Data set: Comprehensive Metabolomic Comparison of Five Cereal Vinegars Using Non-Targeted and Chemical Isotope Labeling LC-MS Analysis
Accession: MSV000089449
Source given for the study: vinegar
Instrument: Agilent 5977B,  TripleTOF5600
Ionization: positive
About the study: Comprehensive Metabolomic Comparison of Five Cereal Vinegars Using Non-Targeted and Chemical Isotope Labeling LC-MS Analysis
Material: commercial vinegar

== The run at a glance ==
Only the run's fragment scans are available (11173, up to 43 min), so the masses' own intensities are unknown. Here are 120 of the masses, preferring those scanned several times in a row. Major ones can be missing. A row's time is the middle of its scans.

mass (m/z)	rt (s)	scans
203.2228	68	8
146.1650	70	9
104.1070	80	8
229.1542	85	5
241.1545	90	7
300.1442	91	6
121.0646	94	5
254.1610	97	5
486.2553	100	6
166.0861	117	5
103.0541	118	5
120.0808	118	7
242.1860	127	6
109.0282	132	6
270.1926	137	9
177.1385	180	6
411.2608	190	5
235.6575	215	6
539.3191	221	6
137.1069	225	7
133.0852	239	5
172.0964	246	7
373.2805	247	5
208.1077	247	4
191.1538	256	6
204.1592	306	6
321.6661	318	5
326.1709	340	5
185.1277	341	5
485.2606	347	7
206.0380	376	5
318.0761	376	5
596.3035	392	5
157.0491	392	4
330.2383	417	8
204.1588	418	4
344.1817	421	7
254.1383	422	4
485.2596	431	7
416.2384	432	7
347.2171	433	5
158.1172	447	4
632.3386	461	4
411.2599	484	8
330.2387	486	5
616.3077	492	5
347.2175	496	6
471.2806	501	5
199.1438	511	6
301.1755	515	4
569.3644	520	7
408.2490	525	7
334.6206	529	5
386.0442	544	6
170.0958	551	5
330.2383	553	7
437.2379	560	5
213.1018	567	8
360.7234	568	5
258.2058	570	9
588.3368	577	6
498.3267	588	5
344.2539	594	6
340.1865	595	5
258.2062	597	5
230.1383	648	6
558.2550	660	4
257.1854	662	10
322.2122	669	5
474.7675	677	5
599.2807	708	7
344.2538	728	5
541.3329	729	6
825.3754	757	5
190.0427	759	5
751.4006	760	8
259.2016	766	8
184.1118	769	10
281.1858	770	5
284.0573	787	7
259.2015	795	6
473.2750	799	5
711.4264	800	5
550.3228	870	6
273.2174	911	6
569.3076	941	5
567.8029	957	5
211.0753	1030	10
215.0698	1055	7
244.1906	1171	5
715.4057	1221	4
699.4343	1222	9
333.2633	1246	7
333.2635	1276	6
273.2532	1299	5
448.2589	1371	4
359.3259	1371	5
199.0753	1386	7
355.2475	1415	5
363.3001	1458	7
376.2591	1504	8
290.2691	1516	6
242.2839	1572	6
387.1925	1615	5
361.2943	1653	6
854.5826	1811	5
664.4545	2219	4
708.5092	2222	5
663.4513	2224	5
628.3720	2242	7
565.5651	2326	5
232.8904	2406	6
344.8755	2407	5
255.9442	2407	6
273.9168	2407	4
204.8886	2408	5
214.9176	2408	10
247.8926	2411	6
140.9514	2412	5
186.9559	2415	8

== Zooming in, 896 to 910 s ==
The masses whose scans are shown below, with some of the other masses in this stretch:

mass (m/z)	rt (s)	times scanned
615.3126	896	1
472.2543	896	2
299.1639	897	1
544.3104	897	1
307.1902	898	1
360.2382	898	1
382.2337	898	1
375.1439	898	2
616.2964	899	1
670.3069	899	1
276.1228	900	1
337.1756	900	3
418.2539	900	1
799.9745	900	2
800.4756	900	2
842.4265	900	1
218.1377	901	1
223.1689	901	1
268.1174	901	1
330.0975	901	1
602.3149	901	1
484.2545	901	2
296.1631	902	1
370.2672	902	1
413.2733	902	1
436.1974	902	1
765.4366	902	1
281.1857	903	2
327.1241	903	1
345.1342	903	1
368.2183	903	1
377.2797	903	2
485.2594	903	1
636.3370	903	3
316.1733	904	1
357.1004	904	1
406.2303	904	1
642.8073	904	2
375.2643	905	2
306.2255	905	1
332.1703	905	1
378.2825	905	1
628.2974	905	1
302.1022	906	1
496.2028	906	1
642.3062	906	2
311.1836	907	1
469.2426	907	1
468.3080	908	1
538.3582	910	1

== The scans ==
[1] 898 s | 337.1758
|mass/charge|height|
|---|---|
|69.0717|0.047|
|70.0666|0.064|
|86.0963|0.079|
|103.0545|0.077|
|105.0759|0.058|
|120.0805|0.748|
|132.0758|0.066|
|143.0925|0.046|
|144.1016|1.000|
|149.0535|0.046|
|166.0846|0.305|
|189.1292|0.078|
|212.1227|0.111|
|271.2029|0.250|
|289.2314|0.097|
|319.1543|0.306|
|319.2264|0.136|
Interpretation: Tentative composition C17H25N2O5+. Confidence 0.63. Class: Carboxylic acids and derivatives.
Candidates for C17H24N2O5 [M+H]+, with the chance of each: CC(NC(=O)OC(C)(C)C)C(=O)NC(Cc1ccccc1)C(=O)O: 0.07 | COC(=O)NC(C(=O)NC(Cc1ccccc1)C(=O)O)C(C)(C)C (in silico): 0.04 | not listed: 0.89
Peak assignments: 86.0963 = C5H12N+ | 103.0545 = C8H7+ | 120.0805 = C8H10N+ | 144.1016 = C7H14NO2+ loss of C10H11NO3

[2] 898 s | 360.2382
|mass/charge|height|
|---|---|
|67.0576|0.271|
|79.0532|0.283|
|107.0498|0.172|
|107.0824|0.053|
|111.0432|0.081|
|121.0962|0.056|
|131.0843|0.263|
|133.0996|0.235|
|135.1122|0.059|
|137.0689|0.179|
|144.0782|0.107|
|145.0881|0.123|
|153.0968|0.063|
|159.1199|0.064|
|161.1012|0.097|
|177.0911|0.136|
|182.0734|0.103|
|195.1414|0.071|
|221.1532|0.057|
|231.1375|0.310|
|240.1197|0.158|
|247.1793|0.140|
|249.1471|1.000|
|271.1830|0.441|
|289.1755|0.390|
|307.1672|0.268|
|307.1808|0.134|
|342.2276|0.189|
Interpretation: Neutral losses: H2O to 342.2276. Small ions: 135.1122 C5H15N2O2+, 121.0962 C4H13N2O2+, 107.0498 C7H7O+.

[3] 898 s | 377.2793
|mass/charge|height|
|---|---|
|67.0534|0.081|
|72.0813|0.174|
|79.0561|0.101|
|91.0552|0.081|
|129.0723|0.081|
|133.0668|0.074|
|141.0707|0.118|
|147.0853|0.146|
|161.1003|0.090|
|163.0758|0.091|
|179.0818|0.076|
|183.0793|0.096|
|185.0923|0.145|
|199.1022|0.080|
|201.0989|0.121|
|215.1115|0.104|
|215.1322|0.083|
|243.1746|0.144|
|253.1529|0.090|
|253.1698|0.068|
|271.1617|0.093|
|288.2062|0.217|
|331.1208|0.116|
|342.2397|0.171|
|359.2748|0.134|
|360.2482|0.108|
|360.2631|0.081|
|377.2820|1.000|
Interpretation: Tentative composition C22H37N2O3+.

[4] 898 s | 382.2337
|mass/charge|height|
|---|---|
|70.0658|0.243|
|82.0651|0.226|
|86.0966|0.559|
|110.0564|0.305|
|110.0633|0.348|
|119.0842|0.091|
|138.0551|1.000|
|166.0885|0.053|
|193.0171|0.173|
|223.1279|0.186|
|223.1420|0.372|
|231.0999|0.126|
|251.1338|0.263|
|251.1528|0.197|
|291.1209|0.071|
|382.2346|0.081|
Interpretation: Tentative composition C22H33NNaO3+. Another ion of the same compound would help confirm this. Confidence 0.75.
Peak assignments: 70.0658 = C4H8N+ | 82.0651 = C5H8N+ | 86.0966 = C5H12N+ | 138.0551 = C7H8NO2+ | 231.0999 = C12H16NaO3+ loss of C10H17N | 251.1528 = C14H21NO3+• | 382.2346 = precursor

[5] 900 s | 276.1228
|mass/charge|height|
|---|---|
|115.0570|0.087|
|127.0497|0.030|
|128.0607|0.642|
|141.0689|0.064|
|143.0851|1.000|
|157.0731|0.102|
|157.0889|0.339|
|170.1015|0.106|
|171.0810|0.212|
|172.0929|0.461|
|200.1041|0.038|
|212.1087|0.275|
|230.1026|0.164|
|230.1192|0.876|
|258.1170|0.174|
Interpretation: Likely formula C15H17NO4 ([M+H]+, ion C15H18NO4+). Confidence 0.84.
Peak assignments: 141.0689 = C11H9+ loss of C4H9NO4 | 143.0851 = C11H11+ loss of C4H7NO4 | 157.0889 = C11H11N+• | 171.0810 = C12H11O+ loss of C3H7NO3 | 212.1087 = C14H14NO+ loss of CH2O2 + H2O | 230.1192 = C14H16NO2+ loss of CH2O2

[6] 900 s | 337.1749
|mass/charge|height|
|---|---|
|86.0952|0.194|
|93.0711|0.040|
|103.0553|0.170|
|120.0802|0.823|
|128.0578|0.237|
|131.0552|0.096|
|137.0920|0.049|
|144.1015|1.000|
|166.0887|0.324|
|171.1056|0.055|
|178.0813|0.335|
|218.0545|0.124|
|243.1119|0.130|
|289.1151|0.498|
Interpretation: Tentative composition C17H25N2O5+. Confidence 0.63. Class: Carboxylic acids and derivatives.
Peak assignments: 93.0711 = C7H9+ | 103.0553 = C8H7+ | 120.0802 = C8H10N+ | 137.0920 = C4H13N2O3+ | 144.1015 = C7H14NO2+ loss of C10H11NO3 | 243.1119 = C14H15N2O2+

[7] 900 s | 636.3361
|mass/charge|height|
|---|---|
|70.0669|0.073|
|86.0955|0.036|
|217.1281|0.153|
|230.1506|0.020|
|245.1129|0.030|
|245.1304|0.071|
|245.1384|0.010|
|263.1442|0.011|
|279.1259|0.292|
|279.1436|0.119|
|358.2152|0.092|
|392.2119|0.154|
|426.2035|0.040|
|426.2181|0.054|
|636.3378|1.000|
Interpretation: Likely formula C34H45N5O7 ([M+H]+, ion C34H46N5O7+). Confidence 0.89. Class: Polypeptides. This scan alone may not settle the call.
Peak assignments: 86.0955 = C5H12N+ | 230.1506 = C10H20N3O3+ | 245.1129 = C10H17N2O5+ | 245.1304 = C14H17N2O2+ | 392.2119 = C15H30N5O7+ | 426.2035 = C23H28N3O5+ | 426.2181 = C27H28N3O2+ | 636.3378 = precursor

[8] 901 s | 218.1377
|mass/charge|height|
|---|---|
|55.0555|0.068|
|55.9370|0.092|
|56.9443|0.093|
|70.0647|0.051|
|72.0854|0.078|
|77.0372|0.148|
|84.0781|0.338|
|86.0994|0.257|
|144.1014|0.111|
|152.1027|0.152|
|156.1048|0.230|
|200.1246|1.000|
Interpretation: Tentative composition C10H20NO4+. This spectrum alone may not be enough to confirm it.

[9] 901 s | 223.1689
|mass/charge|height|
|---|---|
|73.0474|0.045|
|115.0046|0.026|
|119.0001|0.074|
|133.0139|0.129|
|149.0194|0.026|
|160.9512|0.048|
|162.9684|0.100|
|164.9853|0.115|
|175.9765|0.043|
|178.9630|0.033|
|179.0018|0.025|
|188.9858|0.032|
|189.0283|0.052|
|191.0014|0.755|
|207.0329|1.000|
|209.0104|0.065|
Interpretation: Tentative composition C14H23O2+. This spectrum alone may not be enough to confirm it. Some main peaks are unassigned, so the spectrum may be mixed.

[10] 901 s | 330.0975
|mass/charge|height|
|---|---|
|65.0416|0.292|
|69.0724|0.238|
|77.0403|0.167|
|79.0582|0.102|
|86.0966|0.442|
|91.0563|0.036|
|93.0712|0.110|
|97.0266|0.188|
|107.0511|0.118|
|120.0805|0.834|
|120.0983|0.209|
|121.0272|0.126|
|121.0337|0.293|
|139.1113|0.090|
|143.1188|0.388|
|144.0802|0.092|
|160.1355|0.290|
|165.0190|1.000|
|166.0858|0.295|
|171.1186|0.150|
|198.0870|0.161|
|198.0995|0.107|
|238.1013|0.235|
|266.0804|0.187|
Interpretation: Small ions: 143.1188 C7H15N2O+, 120.0805 C8H10N+, 93.0712 C7H9+, 86.0966 C5H12N+. Commonly read as 120.0805 (phenylalanine immonium), 86.0966 (leucine or isoleucine immonium), though other structures fit.

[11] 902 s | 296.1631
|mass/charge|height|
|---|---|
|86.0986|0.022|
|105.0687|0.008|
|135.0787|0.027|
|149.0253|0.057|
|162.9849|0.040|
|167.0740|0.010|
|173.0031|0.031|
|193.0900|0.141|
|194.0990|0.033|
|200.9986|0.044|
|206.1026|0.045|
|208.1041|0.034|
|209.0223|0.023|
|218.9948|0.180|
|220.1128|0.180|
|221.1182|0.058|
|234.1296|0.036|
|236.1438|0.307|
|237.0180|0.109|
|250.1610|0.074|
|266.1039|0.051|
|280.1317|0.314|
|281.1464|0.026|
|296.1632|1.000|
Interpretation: Likely formula C19H21NO2 ([M+H]+, ion C19H22NO2+). Confidence 0.77.
Candidates for C19H21NO2 [M+H]+, with the chance of each: 3-[4-(1-methyl-2,3-dihydroindol-5-yl)phenyl]butanoic acid, CC(CC(=O)O)c1ccc(-c2ccc3c(c2)CCN3C)cc1: 0.15 | 3-[3-(1-methyl-2,3-dihydroindol-5-yl)phenyl]butanoic acid, CC(CC(=O)O)c1cccc(-c2ccc3c(c2)CCN3C)c1: 0.10 | 3-(4a,9,10-trimethylacridin-2-yl)propanoic acid, CC1=C2C=C(CCC(=O)O)C=CC2(C)N(C)c2ccccc21: 0.09 | not listed: 0.66
Peak assignments: 193.0900 = C14H11N+• | 220.1128 = C16H14N+ loss of C3H8O2 | 234.1296 = C17H16N+ loss of C2H6O2 | 236.1438 = C17H18N+ loss of C2H4O2 | 250.1610 = C18H20N+ loss of CH2O2 | 280.1317 = C18H18NO2+ loss of CH4 | 296.1632 = precursor

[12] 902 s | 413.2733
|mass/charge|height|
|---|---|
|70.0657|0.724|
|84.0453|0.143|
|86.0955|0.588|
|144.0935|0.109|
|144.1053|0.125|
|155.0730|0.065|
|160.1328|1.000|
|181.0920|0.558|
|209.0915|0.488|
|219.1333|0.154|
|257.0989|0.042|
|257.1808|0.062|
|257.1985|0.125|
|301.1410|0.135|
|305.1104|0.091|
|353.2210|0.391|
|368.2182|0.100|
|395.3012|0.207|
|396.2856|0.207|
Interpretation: Small ions: 86.0955 C5H12N+, 84.0453 C4H6NO+, 70.0657 C4H8N+. Commonly read as 86.0955 (leucine or isoleucine immonium), 70.0657 (proline immonium), though other structures fit.

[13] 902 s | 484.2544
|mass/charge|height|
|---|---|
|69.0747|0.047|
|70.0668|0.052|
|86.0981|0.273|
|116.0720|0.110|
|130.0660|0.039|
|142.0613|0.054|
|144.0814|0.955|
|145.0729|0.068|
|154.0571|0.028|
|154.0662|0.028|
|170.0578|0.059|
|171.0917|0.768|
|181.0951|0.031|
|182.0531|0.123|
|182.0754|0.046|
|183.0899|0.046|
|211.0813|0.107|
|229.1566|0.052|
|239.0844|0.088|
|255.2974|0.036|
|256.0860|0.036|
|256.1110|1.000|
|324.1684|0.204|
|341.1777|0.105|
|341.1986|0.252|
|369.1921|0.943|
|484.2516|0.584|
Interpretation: Small ions: 171.0917 C11H11N2+, 144.0814 C10H10N+.

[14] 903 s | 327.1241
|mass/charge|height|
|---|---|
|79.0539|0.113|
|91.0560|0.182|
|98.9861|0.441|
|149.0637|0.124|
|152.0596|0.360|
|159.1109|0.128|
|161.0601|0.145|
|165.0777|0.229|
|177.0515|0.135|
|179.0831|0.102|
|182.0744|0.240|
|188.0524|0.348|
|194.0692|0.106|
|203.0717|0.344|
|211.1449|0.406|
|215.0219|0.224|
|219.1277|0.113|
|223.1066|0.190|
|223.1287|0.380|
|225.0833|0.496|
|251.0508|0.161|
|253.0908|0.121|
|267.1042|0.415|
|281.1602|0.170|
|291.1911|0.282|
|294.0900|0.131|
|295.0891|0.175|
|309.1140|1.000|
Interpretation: Neutral losses: H2O to 309.1140, C2H4O2 to 267.1042. Small ions: 79.0539 C6H7+.

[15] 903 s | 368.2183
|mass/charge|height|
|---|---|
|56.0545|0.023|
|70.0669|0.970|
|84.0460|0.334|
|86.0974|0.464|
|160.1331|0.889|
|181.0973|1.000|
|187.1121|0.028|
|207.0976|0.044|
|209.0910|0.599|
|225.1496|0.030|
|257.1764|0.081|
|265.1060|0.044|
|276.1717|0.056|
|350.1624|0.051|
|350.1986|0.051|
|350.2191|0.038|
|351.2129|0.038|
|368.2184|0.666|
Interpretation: Likely formula C18H29N3O5 ([M+H]+, ion C18H30N3O5+). Confidence 0.74.
Peak assignments: 86.0974 = C5H12N+ | 160.1331 = C8H18NO2+ | 181.0973 = C9H13N2O2+ loss of C9H17NO3 | 207.0976 = C7H15N2O5+ loss of C11H15N | 209.0910 = C10H13N2O3+ loss of C8H17NO2 | 257.1764 = C14H25O4+ loss of C4H5N3O | 276.1717 = C15H22N3O2+ loss of C3H8O3 | 368.2184 = precursor

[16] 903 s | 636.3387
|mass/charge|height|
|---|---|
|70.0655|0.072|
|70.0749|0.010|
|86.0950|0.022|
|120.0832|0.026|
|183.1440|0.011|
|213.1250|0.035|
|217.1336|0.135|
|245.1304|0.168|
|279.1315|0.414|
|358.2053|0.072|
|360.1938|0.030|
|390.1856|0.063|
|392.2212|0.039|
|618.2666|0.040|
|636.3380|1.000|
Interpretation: Likely formula C34H45N5O7 ([M+H]+, ion C34H46N5O7+). Confidence 0.91. Class: Polypeptides.
Peak assignments: 70.0655 = C4H8N+ | 213.1250 = C10H17N2O3+ | 217.1336 = C13H17N2O+ | 245.1304 = C14H17N2O2+ | 279.1315 = C9H19N4O6+ | 358.2053 = C22H24N5+ | 390.1856 = C25H26O4+• | 636.3380 = precursor

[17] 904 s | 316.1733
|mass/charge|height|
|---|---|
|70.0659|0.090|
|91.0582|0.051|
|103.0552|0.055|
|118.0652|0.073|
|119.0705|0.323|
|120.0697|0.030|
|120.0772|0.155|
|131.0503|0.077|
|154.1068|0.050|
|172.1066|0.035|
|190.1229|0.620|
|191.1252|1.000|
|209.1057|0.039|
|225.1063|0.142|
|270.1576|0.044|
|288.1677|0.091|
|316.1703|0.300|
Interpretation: Tentative composition C18H23N2O3+. What was isolated is the M+1 isotope of that ion.

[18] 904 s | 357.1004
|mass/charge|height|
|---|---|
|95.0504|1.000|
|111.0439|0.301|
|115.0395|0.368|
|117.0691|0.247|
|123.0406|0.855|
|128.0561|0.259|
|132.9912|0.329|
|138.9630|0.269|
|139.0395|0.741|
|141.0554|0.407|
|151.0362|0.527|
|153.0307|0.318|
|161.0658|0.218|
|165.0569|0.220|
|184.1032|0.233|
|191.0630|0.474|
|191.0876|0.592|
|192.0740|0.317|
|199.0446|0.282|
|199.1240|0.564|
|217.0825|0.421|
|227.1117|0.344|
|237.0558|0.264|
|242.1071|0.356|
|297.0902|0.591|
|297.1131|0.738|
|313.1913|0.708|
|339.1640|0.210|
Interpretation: Small ions: 141.0554 C7H9O3+, 115.0395 C5H7O3+, 95.0504 C6H7O+.

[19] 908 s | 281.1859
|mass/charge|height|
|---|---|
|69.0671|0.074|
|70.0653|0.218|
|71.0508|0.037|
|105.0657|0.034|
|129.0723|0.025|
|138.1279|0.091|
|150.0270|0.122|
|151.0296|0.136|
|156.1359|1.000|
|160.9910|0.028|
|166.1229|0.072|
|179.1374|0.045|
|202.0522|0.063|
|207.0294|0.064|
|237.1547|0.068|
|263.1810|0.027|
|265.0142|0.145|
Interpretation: Small ions: 138.1279 C9H16N+, 70.0653 C4H8N+. Commonly read as 70.0653 (proline immonium), though other structures fit.

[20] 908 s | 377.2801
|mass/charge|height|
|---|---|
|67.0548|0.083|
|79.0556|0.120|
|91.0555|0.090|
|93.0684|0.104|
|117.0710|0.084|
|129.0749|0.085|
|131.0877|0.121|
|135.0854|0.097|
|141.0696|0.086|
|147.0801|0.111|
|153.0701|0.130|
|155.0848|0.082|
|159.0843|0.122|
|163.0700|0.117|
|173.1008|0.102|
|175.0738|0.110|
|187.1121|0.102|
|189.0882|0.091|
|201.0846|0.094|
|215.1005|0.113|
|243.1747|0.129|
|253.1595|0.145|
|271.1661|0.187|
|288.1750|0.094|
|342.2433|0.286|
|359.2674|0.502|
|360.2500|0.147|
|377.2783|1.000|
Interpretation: Tentative composition C22H37N2O3+. Confidence 0.81.
Peak assignments: 67.0548 = C5H7+ | 91.0555 = C7H7+ | 117.0710 = C9H9+ | 141.0696 = C11H9+ | 147.0801 = C10H11O+ | 153.0701 = C12H9+ | 155.0848 = C12H11+ | 187.1121 = C13H15O+ loss of C9H22N2O2 | 243.1747 = C17H23O+ loss of C5H14N2O2 | 342.2433 = C22H32NO2+ loss of H2O + NH3 | 359.2674 = C22H35N2O2+ loss of H2O | 377.2783 = precursor

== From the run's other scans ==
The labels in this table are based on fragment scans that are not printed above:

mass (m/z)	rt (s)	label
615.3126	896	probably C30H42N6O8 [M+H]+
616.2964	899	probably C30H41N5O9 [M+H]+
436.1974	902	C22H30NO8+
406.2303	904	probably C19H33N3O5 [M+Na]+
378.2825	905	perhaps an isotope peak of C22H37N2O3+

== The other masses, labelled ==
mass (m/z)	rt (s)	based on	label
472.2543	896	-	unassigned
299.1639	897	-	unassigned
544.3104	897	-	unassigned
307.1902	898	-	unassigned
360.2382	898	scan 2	unassigned
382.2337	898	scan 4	tentatively C22H33NNaO3+
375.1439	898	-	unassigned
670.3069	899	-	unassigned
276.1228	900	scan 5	probably C15H17NO4 [M+H]+
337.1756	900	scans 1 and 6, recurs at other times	tentatively C17H25N2O5+ (perhaps background, or a peak's tail)
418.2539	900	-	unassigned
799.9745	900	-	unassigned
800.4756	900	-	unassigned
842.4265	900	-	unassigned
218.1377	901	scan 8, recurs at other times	tentatively C10H20NO4+ (perhaps background, or a peak's tail)
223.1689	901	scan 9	tentatively C14H23O2+ (the spectrum may be mixed)
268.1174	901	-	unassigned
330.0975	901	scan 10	unassigned
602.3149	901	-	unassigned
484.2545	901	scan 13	unassigned
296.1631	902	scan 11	probably C19H21NO2 [M+H]+
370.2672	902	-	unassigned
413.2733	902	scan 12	unassigned
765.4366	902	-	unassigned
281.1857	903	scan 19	unassigned
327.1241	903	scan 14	unassigned
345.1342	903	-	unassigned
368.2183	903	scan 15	probably C18H29N3O5 [M+H]+
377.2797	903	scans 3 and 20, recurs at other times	tentatively C22H37N2O3+ (perhaps background, or a peak's tail)
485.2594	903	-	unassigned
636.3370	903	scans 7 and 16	probably C34H45N5O7 [M+H]+
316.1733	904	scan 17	perhaps an isotope peak of C18H23N2O3+
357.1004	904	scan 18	unassigned
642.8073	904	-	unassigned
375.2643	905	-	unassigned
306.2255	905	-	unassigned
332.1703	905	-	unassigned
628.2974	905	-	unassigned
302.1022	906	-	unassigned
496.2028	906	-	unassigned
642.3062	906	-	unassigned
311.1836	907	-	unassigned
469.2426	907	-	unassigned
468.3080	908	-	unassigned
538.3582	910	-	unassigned